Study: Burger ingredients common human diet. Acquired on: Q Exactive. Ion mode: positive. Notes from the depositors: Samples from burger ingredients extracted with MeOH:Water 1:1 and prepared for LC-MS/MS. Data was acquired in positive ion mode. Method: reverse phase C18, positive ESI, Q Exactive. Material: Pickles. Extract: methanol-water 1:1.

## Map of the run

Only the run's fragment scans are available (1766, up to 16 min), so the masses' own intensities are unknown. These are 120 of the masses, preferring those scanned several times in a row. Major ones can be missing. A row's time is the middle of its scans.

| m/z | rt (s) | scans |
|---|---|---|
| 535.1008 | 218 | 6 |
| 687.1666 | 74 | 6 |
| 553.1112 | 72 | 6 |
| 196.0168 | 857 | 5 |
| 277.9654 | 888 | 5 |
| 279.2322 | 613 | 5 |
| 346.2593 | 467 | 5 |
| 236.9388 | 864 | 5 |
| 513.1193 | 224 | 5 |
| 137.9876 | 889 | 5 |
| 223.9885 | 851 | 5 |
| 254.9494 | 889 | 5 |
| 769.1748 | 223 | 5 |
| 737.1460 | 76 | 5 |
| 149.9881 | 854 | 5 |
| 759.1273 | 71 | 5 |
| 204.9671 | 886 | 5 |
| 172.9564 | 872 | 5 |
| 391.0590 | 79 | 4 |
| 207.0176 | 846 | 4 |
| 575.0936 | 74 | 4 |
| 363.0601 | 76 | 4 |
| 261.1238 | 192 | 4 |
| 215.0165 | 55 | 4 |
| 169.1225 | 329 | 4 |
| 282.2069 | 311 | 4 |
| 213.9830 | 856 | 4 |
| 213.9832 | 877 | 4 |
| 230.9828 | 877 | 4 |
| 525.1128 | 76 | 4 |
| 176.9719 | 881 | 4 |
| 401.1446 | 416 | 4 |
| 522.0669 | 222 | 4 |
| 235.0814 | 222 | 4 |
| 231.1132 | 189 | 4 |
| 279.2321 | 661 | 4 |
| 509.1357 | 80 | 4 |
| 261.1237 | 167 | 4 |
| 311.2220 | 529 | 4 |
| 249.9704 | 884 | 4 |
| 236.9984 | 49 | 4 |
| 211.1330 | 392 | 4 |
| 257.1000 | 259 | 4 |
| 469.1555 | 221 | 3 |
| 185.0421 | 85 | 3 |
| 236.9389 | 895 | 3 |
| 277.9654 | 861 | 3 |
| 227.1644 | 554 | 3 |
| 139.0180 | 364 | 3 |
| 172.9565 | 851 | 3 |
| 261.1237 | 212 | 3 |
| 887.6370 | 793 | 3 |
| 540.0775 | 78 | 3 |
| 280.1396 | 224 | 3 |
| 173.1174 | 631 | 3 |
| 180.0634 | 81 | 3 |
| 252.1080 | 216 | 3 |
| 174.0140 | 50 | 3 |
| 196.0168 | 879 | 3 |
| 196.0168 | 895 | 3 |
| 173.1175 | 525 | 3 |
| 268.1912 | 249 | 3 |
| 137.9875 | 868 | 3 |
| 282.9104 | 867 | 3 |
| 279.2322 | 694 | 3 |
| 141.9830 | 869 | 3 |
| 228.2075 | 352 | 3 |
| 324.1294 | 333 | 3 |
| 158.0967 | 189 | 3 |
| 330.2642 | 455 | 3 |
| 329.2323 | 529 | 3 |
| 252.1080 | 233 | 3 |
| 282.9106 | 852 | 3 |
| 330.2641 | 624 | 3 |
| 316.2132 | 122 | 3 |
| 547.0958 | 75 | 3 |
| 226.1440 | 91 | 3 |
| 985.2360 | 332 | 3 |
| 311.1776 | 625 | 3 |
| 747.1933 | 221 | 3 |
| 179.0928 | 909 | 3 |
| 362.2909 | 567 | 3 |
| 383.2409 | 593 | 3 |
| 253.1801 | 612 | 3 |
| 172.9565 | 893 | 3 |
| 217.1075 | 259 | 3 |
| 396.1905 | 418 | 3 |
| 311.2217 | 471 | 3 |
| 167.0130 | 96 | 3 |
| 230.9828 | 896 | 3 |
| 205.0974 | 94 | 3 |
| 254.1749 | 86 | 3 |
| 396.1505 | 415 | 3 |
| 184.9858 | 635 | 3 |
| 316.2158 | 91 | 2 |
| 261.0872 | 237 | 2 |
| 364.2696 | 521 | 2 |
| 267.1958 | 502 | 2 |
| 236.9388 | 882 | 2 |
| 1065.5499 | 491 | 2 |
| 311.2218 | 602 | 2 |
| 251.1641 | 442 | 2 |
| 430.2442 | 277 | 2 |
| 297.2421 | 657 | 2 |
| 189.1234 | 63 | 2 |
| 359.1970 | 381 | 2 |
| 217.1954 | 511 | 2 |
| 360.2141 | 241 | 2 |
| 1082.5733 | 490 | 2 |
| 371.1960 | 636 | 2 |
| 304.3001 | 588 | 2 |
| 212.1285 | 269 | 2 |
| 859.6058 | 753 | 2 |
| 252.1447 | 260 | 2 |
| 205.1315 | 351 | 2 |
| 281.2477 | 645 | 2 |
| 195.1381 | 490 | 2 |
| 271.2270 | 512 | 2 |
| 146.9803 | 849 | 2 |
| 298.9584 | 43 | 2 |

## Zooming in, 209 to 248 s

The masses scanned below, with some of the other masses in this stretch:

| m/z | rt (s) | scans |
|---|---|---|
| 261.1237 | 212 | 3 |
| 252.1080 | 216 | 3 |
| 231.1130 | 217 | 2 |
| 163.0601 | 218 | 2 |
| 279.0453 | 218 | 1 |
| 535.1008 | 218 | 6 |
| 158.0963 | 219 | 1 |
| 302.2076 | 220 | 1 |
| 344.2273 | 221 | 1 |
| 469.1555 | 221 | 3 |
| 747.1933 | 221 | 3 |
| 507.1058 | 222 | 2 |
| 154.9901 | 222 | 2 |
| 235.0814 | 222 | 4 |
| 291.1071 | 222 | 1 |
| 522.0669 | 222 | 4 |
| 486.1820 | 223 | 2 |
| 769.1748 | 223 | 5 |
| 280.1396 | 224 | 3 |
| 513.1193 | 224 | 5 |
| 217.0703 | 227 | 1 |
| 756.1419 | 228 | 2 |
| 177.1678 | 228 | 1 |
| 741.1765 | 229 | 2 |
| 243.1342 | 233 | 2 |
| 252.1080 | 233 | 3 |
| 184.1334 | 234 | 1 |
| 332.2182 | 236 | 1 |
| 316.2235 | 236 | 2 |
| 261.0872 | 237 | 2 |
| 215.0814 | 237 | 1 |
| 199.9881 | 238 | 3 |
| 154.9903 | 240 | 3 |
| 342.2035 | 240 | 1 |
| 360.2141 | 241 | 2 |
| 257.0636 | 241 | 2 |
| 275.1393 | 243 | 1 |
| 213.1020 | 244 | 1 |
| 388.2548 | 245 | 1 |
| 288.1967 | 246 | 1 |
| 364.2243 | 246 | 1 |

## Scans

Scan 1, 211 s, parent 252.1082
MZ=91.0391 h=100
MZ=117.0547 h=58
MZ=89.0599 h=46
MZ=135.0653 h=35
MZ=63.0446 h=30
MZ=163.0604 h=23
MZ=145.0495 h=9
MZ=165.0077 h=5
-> Ion formula C9H18NO7+; adduct and structure open. (p = 1.00).
Assigned peaks: m/z 163.0604 C6H11O5+ | m/z 145.0495 C6H9O4+ | m/z 135.0653 C5H11O4+ | m/z 117.0547 C5H9O3+ | m/z 91.0391 C3H7O3+ | m/z 89.0599 C4H9O2+ | m/z 63.0446 C2H7O2+

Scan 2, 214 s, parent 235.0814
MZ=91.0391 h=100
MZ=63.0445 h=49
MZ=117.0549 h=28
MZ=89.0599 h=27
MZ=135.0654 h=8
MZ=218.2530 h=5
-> C9H15O7+; most likely C9H14O7 as [M+H]+. No structure assigned. (p = 0.95).
Assigned peaks: m/z 135.0654 C5H11O4+ | m/z 117.0549 C5H9O3+ | m/z 91.0391 C3H7O3+ | m/z 89.0599 C4H9O2+ | m/z 63.0445 C2H7O2+
Chance of each structure for C9H14O7 [M+H]+: 0.38 2-[2-(2-hydroxypropanoyloxy)propanoyloxy]propanoic acid, CC(O)C(=O)OC(C)C(=O)OC(C)C(=O)O | 0.05 CC(O)C(=O)OC(=O)C(C)OC(=O)C(C)O | 0.04 COC(=O)COC(=O)C(C)OC(=O)C(C)O | 0.53 not listed

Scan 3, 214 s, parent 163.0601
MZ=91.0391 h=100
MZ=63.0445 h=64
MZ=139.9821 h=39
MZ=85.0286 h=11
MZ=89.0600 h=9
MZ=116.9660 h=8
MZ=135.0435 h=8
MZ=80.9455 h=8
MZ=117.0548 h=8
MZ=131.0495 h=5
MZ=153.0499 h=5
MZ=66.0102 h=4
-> Ion formula C6H11O5+; adduct and structure open. (p = 0.99).
Assigned peaks: m/z 117.0548 C5H9O3+ | m/z 91.0391 C3H7O3+ | m/z 89.0600 C4H9O2+ | m/z 85.0286 C4H5O2+ | m/z 63.0445 C2H7O2+

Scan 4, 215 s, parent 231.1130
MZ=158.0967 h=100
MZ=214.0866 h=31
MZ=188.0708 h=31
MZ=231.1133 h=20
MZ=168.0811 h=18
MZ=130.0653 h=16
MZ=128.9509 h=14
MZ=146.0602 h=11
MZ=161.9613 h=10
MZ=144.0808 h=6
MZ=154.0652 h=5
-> [M+H]+ of Tetrahydroharman-3-carboxylic acid (C13H14N2O2); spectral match. c12ccccc1[nH]c1c2CC(C(=O)O)NC1C.
Assigned peaks: m/z 231.1133 precursor | m/z 214.0866 C13H12NO2+ | m/z 188.0708 C11H10NO2+ | m/z 168.0811 C12H10N+ | m/z 158.0967 C11H12N+ | m/z 154.0652 C11H8N+ | m/z 146.0602 C9H8NO+ | m/z 144.0808 C10H10N+ | m/z 130.0653 C9H8N+ indolylmethyl (quinolinium)

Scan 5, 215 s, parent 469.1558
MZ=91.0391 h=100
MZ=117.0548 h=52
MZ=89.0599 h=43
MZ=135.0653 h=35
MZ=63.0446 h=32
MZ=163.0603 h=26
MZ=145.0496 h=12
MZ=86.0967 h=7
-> Comes out with scan 2, and the two masses fit one molecule, C9H14O7, as [M+H]+ there and [2M+H]+ here. So this ion is probably C18H29O14+.
Assigned peaks: m/z 163.0603 C6H11O5+ | m/z 145.0496 C6H9O4+ | m/z 135.0653 C5H11O4+ | m/z 117.0548 C5H9O3+ | m/z 91.0391 C3H7O3+ | m/z 89.0599 C4H9O2+ | m/z 63.0446 C2H7O2+

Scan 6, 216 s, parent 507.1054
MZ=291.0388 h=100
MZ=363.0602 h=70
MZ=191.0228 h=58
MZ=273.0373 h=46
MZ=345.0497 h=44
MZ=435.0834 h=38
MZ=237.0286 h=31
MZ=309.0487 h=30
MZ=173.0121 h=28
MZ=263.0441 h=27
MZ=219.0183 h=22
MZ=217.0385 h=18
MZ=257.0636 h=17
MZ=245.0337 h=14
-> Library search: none. Formula: undetermined.

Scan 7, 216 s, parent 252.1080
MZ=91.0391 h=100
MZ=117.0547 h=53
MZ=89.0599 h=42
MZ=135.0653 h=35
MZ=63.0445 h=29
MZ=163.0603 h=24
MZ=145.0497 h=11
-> Ion formula C9H18NO7+; adduct and structure open. (p = 1.00). Class: Carboxylic acids and derivatives.
Assigned peaks: m/z 163.0603 C6H11O5+ | m/z 145.0497 C6H9O4+ | m/z 135.0653 C5H11O4+ | m/z 117.0547 C5H9O3+ | m/z 91.0391 C3H7O3+ | m/z 89.0599 C4H9O2+ | m/z 63.0445 C2H7O2+

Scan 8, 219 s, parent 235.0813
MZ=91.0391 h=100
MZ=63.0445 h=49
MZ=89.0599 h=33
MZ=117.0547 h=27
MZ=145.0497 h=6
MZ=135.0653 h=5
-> C9H15O7+; most likely C9H14O7 as [M+H]+. No structure assigned. (p = 0.95).
Assigned peaks: m/z 145.0497 C6H9O4+ | m/z 135.0653 C5H11O4+ | m/z 117.0547 C5H9O3+ | m/z 91.0391 C3H7O3+ | m/z 89.0599 C4H9O2+ | m/z 63.0445 C2H7O2+
Chance of each structure for C9H14O7 [M+H]+: 0.38 2-[2-(2-hydroxypropanoyloxy)propanoyloxy]propanoic acid, CC(O)C(=O)OC(C)C(=O)OC(C)C(=O)O | 0.05 CC(O)C(=O)OC(=O)C(C)OC(=O)C(C)O | 0.04 COC(=O)COC(=O)C(C)OC(=O)C(C)O | 0.53 not listed

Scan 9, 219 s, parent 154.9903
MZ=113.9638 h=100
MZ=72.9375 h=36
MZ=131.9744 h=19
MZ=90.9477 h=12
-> Reads as inorganic or metal-containing ion. (p = 0.80)

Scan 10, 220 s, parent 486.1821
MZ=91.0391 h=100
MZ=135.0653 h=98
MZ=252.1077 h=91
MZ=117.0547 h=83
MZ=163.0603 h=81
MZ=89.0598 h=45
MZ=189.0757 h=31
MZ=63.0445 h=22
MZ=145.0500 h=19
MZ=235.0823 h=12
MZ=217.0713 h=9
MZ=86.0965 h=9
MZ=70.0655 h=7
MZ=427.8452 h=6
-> Comes out with scan 2, and the two masses fit one molecule, C9H14O7, as [M+H]+ there and [2M+NH4]+ here. So this ion is probably C18H32NO14+.
Assigned peaks: m/z 252.1077 C9H18NO7+ | m/z 235.0823 C9H15O7+ | m/z 217.0713 C9H13O6+ | m/z 189.0757 C8H13O5+ | m/z 163.0603 C6H11O5+ | m/z 145.0500 C6H9O4+ | m/z 135.0653 C5H11O4+ | m/z 117.0547 C5H9O3+ | m/z 91.0391 C3H7O3+ | m/z 89.0598 C4H9O2+ | m/z 63.0445 C2H7O2+

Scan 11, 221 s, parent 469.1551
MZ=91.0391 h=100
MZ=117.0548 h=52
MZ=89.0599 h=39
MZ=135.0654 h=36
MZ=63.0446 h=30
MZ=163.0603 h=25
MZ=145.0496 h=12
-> Comes out with scan 2, and together they fit one molecule, C9H14O7, as [M+H]+ there and [2M+H]+ here. So this ion is probably C18H29O14+.
Assigned peaks: m/z 163.0603 C6H11O5+ | m/z 145.0496 C6H9O4+ | m/z 135.0654 C5H11O4+ | m/z 117.0548 C5H9O3+ | m/z 91.0391 C3H7O3+ | m/z 89.0599 C4H9O2+ | m/z 63.0446 C2H7O2+

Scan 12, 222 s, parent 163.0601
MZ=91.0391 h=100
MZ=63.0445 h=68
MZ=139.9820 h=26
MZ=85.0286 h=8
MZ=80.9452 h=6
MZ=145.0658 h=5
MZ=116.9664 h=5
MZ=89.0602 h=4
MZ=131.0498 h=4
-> Ion formula C6H11O5+; adduct and structure open. (p = 0.99).
Assigned peaks: m/z 91.0391 C3H7O3+ | m/z 89.0602 C4H9O2+ | m/z 85.0286 C4H5O2+ | m/z 63.0445 C2H7O2+

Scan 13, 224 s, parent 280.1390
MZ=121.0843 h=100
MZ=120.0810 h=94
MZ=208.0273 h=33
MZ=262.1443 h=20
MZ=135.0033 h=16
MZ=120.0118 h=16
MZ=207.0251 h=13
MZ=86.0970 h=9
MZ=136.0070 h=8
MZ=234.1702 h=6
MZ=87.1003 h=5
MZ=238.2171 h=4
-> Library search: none. Formula: undetermined. Fragments with one fitting formula: 86.0970 C5H12N+.

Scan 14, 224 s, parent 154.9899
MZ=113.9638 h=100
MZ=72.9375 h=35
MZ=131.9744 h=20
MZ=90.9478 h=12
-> Reads as inorganic or metal-containing ion. (p = 0.80)

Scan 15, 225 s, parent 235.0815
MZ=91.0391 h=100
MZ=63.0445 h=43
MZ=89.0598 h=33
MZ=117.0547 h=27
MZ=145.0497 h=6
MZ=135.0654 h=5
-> C9H15O7+; most likely C9H14O7 as [M+H]+. No structure assigned. (p = 0.95).
Assigned peaks: m/z 145.0497 C6H9O4+ | m/z 135.0654 C5H11O4+ | m/z 117.0547 C5H9O3+ | m/z 91.0391 C3H7O3+ | m/z 89.0598 C4H9O2+ | m/z 63.0445 C2H7O2+
Chance of each structure for C9H14O7 [M+H]+: 0.38 2-[2-(2-hydroxypropanoyloxy)propanoyloxy]propanoic acid, CC(O)C(=O)OC(C)C(=O)OC(C)C(=O)O | 0.05 CC(O)C(=O)OC(=O)C(C)OC(=O)C(C)O | 0.04 COC(=O)COC(=O)C(C)OC(=O)C(C)O | 0.53 not listed

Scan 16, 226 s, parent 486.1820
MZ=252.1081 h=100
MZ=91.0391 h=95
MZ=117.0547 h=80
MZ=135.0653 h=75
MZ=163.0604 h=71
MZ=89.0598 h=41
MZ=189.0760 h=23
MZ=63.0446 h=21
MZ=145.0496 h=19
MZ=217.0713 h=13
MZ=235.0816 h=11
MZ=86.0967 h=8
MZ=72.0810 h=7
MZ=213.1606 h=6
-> Appears at about the same time as scan 2, and together they fit one molecule, C9H14O7, as [M+H]+ there and [2M+NH4]+ here. So this ion is probably C18H32NO14+.
Assigned peaks: m/z 252.1081 C9H18NO7+ | m/z 235.0816 C9H15O7+ | m/z 217.0713 C9H13O6+ | m/z 189.0760 C8H13O5+ | m/z 163.0604 C6H11O5+ | m/z 145.0496 C6H9O4+ | m/z 135.0653 C5H11O4+ | m/z 117.0547 C5H9O3+ | m/z 91.0391 C3H7O3+ | m/z 89.0598 C4H9O2+ | m/z 63.0446 C2H7O2+

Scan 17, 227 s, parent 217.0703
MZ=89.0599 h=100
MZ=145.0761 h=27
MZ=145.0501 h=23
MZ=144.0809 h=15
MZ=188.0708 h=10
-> Ion formula probably C9H13O6+. Another ion of the same compound would help confirm this. (p = 0.63).
Assigned peaks: m/z 145.0501 C6H9O4+ | m/z 89.0599 C4H9O2+

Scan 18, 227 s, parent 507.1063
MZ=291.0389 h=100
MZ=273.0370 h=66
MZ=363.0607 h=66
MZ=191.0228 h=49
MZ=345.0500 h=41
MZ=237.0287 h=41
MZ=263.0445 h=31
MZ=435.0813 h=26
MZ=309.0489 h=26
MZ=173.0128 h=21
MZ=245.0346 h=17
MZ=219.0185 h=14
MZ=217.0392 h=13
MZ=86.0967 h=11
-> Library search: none. Formula: undetermined. Fragments with one fitting formula: 86.0967 C5H12N+.

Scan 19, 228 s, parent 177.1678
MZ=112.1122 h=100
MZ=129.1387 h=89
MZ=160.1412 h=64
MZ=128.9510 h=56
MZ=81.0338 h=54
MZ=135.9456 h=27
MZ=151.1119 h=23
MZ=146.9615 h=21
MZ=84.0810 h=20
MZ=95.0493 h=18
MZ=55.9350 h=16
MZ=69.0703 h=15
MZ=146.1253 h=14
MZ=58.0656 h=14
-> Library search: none. Formula: undetermined. Losses from the precursor: NH3 to 160.1412, CH5N to 146.1253.

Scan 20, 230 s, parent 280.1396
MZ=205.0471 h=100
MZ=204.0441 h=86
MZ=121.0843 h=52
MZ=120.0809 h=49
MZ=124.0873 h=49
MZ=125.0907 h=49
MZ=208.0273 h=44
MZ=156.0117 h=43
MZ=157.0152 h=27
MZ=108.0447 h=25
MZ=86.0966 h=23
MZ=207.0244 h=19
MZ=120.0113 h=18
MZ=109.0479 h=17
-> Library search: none. Formula: undetermined. Fragments with one fitting formula: 124.0873 C6H10N3+, 86.0966 C5H12N+.

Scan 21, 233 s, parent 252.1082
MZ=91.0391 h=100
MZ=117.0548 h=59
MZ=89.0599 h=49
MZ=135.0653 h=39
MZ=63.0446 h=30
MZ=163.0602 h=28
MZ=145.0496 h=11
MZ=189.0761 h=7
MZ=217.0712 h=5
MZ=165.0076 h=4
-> Ion formula C9H18NO7+; adduct and structure open. (p = 1.00).
Assigned peaks: m/z 217.0712 C9H13O6+ | m/z 189.0761 C8H13O5+ | m/z 163.0602 C6H11O5+ | m/z 145.0496 C6H9O4+ | m/z 135.0653 C5H11O4+ | m/z 117.0548 C5H9O3+ | m/z 91.0391 C3H7O3+ | m/z 89.0599 C4H9O2+ | m/z 63.0446 C2H7O2+

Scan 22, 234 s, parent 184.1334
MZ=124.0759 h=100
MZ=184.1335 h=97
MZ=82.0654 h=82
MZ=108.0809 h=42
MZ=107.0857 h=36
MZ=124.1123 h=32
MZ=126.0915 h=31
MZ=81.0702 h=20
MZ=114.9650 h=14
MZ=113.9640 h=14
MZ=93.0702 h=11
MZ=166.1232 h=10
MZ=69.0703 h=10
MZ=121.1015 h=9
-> Ion formula C10H18NO2+; adduct and structure open. (p = 1.00).
Assigned peaks: m/z 184.1335 precursor | m/z 166.1232 C10H16NO+ | m/z 126.0915 C7H12NO+ | m/z 124.1123 C8H14N+ | m/z 124.0759 C7H10NO+ | m/z 121.1015 C9H13+ | m/z 108.0809 C7H10N+ | m/z 107.0857 C8H11+ | m/z 93.0702 C7H9+ | m/z 82.0654 C5H8N+ | m/z 81.0702 C6H9+ | m/z 69.0703 C5H9+

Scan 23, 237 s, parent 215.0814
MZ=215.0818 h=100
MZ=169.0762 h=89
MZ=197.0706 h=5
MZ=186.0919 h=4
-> Ion formula probably C12H11N2O2+. (p = 0.66).
Assigned peaks: m/z 215.0818 precursor | m/z 197.0706 C12H9N2O+ | m/z 169.0762 C11H9N2+
Chance of each structure for C12H10N2O2 [M+H]+: 0.35 4,9-dihydro-3H-pyrido[3,4-b]indole-3-carboxylic acid, O=C(O)C1Cc2c([nH]c3ccccc23)C=N1 | 0.65 not listed

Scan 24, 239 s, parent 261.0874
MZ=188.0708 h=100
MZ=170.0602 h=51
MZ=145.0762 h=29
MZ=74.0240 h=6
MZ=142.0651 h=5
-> [M+H]+ of C13H12N2O4, probably O=C(O)C1Cc2c([nH]c3ccccc23)C(C(=O)O)N1. (p = 0.73).
Assigned peaks: m/z 188.0708 C11H10NO2+ | m/z 170.0602 C11H8NO+ | m/z 145.0762 C9H9N2+ | m/z 142.0651 C10H8N+ | m/z 74.0240 C2H4NO2+
Chance of each structure for C13H12N2O4 [M+H]+: 0.73 O=C(O)C1Cc2c([nH]c3ccccc23)C(C(=O)O)N1 | 0.27 not listed

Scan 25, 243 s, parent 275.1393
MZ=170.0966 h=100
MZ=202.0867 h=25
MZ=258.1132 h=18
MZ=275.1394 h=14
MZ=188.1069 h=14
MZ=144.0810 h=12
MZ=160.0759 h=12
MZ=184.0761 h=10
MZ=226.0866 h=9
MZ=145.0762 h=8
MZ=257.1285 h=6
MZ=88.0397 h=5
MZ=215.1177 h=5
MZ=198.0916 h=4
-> C15H19N2O3+; most likely C15H18N2O3 as [M+H]+. No structure assigned. (p = 0.95).
Assigned peaks: m/z 275.1394 precursor | m/z 258.1132 C15H16NO3+ | m/z 257.1285 C15H17N2O2+ | m/z 226.0866 C14H12NO2+ | m/z 215.1177 C13H15N2O+ | m/z 202.0867 C12H12NO2+ | m/z 198.0916 C13H12NO+ | m/z 188.1069 C12H14NO+ | m/z 184.0761 C12H10NO+ | m/z 170.0966 C12H12N+ | m/z 160.0759 C10H10NO+ | m/z 145.0762 C9H9N2+ | m/z 144.0810 C10H10N+ | m/z 88.0397 C3H6NO2+
Chance of each structure for C15H18N2O3 [M+H]+: 0.12 COC(=O)C1Cc2c([nH]c3ccccc23)C(C(C)O)N1 (in silico) | 0.88 not listed

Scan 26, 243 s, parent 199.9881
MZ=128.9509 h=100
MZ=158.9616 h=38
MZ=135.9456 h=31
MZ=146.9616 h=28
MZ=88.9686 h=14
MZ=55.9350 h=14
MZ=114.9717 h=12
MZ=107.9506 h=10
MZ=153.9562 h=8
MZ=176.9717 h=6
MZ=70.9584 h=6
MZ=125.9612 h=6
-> Reads as inorganic or metal-containing ion. (p = 0.80)

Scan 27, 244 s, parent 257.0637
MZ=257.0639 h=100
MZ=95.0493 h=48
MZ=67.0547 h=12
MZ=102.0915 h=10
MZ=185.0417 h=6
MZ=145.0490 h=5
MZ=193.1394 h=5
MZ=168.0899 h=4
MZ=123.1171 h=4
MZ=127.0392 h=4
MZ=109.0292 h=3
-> Tentatively 2-[2-(2-hydroxypropanoyloxy)propanoyloxy]propanoic acid, CC(O)C(=O)OC(C)C(=O)OC(C)C(=O)O (C9H14O7, [M+Na]+). Another ion of the same compound would help confirm this. (p = 0.50).
Assigned peaks: m/z 257.0639 precursor | m/z 185.0417 C6H10NaO5+ | m/z 145.0490 C6H9O4+ | m/z 127.0392 C6H7O3+ | m/z 109.0292 C6H5O2+ | m/z 95.0493 C6H7O+ | m/z 67.0547 C5H7+

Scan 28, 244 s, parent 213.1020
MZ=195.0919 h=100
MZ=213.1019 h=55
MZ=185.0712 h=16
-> C13H13N2O+; most likely C13H12N2O as [M+H]+. No structure assigned. (p = 0.98).
Assigned peaks: m/z 213.1019 precursor | m/z 195.0919 C13H11N2+ | m/z 185.0712 C11H9N2O+
Chance of each structure for C13H12N2O [M+H]+: 0.14 Cordysinin C, CC(O)c1nccc2c1[nH]c1ccccc12 | 0.06 2-(9H-beta-Carbolin-1-yl)ethanol, OCCc1nccc2c1[nH]c1ccccc12 | 0.04 1-(1H-perimidin-2-yl)ethanol, CC(O)C1=Nc2cccc3cccc(c23)N1 | 0.03 1-(9H-pyrido[3,4-b]indol-3-yl)ethanol, CC(O)c1cc2c(cn1)[nH]c1ccccc12 | 0.73 not listed

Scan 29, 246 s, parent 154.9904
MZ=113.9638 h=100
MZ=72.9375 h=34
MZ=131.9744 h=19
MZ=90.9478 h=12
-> Reads as inorganic or metal-containing ion. (p = 0.80)

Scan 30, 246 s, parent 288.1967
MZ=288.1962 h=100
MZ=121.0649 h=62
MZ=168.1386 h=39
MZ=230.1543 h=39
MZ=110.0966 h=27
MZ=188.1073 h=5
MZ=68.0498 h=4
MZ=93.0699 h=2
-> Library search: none. Ranked ion formulas (unconfirmed): C18H26NO2+, score 0.60. Top candidate: [M+H]+ of C18H25NO2. If C18H26NO2+: fragments: 230.1543 C15H20NO+, 188.1073 C12H14NO+, 168.1386 C10H18NO+, 121.0649 C8H9O+, 110.0966 C7H12N+, 93.0699 C7H9+, 68.0498 C4H6N+.

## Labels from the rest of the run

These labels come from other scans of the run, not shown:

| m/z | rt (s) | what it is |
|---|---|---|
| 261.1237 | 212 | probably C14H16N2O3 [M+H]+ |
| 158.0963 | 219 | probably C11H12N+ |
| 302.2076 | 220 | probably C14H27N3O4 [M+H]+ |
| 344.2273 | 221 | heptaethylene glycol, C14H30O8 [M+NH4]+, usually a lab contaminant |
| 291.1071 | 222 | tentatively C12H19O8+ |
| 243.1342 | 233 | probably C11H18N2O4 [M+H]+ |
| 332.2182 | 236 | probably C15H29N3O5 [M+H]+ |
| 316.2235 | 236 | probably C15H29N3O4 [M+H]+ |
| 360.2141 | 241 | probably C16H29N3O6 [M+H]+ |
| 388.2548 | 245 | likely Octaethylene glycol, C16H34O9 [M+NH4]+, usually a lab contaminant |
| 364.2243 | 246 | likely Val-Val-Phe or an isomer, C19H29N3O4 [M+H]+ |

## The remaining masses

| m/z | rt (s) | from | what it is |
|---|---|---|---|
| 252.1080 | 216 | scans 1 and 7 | C9H18NO7+ |
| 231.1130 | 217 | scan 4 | putatively Tetrahydroharman-3-carboxylic acid, C13H14N2O2 [M+H]+ |
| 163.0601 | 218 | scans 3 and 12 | C6H11O5+ |
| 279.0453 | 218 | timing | probably [M+2Na-H]+ of the molecule that gives 235.0814 (C9H14O7) |
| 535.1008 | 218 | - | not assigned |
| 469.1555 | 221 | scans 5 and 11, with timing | probably [2M+H]+ of the molecule that gives 235.0814 (C9H14O7) |
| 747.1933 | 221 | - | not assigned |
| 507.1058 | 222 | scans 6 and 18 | not assigned |
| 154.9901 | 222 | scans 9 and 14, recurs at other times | probably an inorganic or metal-containing ion (perhaps background, or a peak's tail) |
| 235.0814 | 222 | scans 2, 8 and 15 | probably C9H14O7 [M+H]+ |
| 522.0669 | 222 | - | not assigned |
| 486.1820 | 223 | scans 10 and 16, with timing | probably [2M+NH4]+ of the molecule that gives 235.0814 (C9H14O7) |
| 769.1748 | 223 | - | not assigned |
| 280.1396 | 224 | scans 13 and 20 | not assigned |
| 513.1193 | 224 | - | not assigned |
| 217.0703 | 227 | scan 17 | tentatively C9H13O6+ |
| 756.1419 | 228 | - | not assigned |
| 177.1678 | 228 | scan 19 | not assigned |
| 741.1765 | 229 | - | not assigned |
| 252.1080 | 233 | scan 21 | C9H18NO7+ |
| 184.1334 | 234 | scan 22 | C10H18NO2+ |
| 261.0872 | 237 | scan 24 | likely O=C(O)C1Cc2c([nH]c3ccccc23)C(C(=O)O)N1, C13H12N2O4 [M+H]+ |
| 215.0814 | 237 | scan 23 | tentatively C12H11N2O2+ |
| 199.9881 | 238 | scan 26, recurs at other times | probably an inorganic or metal-containing ion (perhaps background, or a peak's tail) |
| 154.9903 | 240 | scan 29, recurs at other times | probably an inorganic or metal-containing ion (perhaps background, or a peak's tail) |
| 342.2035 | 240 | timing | probably [M+H-H2O]+ of the molecule that gives 360.2141 (C16H29N3O6) |
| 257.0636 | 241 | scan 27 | tentatively 2-[2-(2-hydroxypropanoyloxy)propanoyloxy]propanoic acid, C9H14O7 [M+Na]+, usually a lab contaminant |
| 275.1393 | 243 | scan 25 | probably C15H18N2O3 [M+H]+ |
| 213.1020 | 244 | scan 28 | probably C13H12N2O [M+H]+ |
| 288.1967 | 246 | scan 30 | not assigned |

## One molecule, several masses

- At 222 s, 4 masses probably come from one molecule, C9H14O7: 235.0814 [M+H]+, 279.0453 [M+2Na-H]+, 469.1555 [2M+H]+ and 486.1820 [2M+NH4]+.
- At 241 s, 2 masses probably come from one molecule, C16H29N3O6: 360.2141 [M+H]+ and 342.2035 [M+H-H2O]+.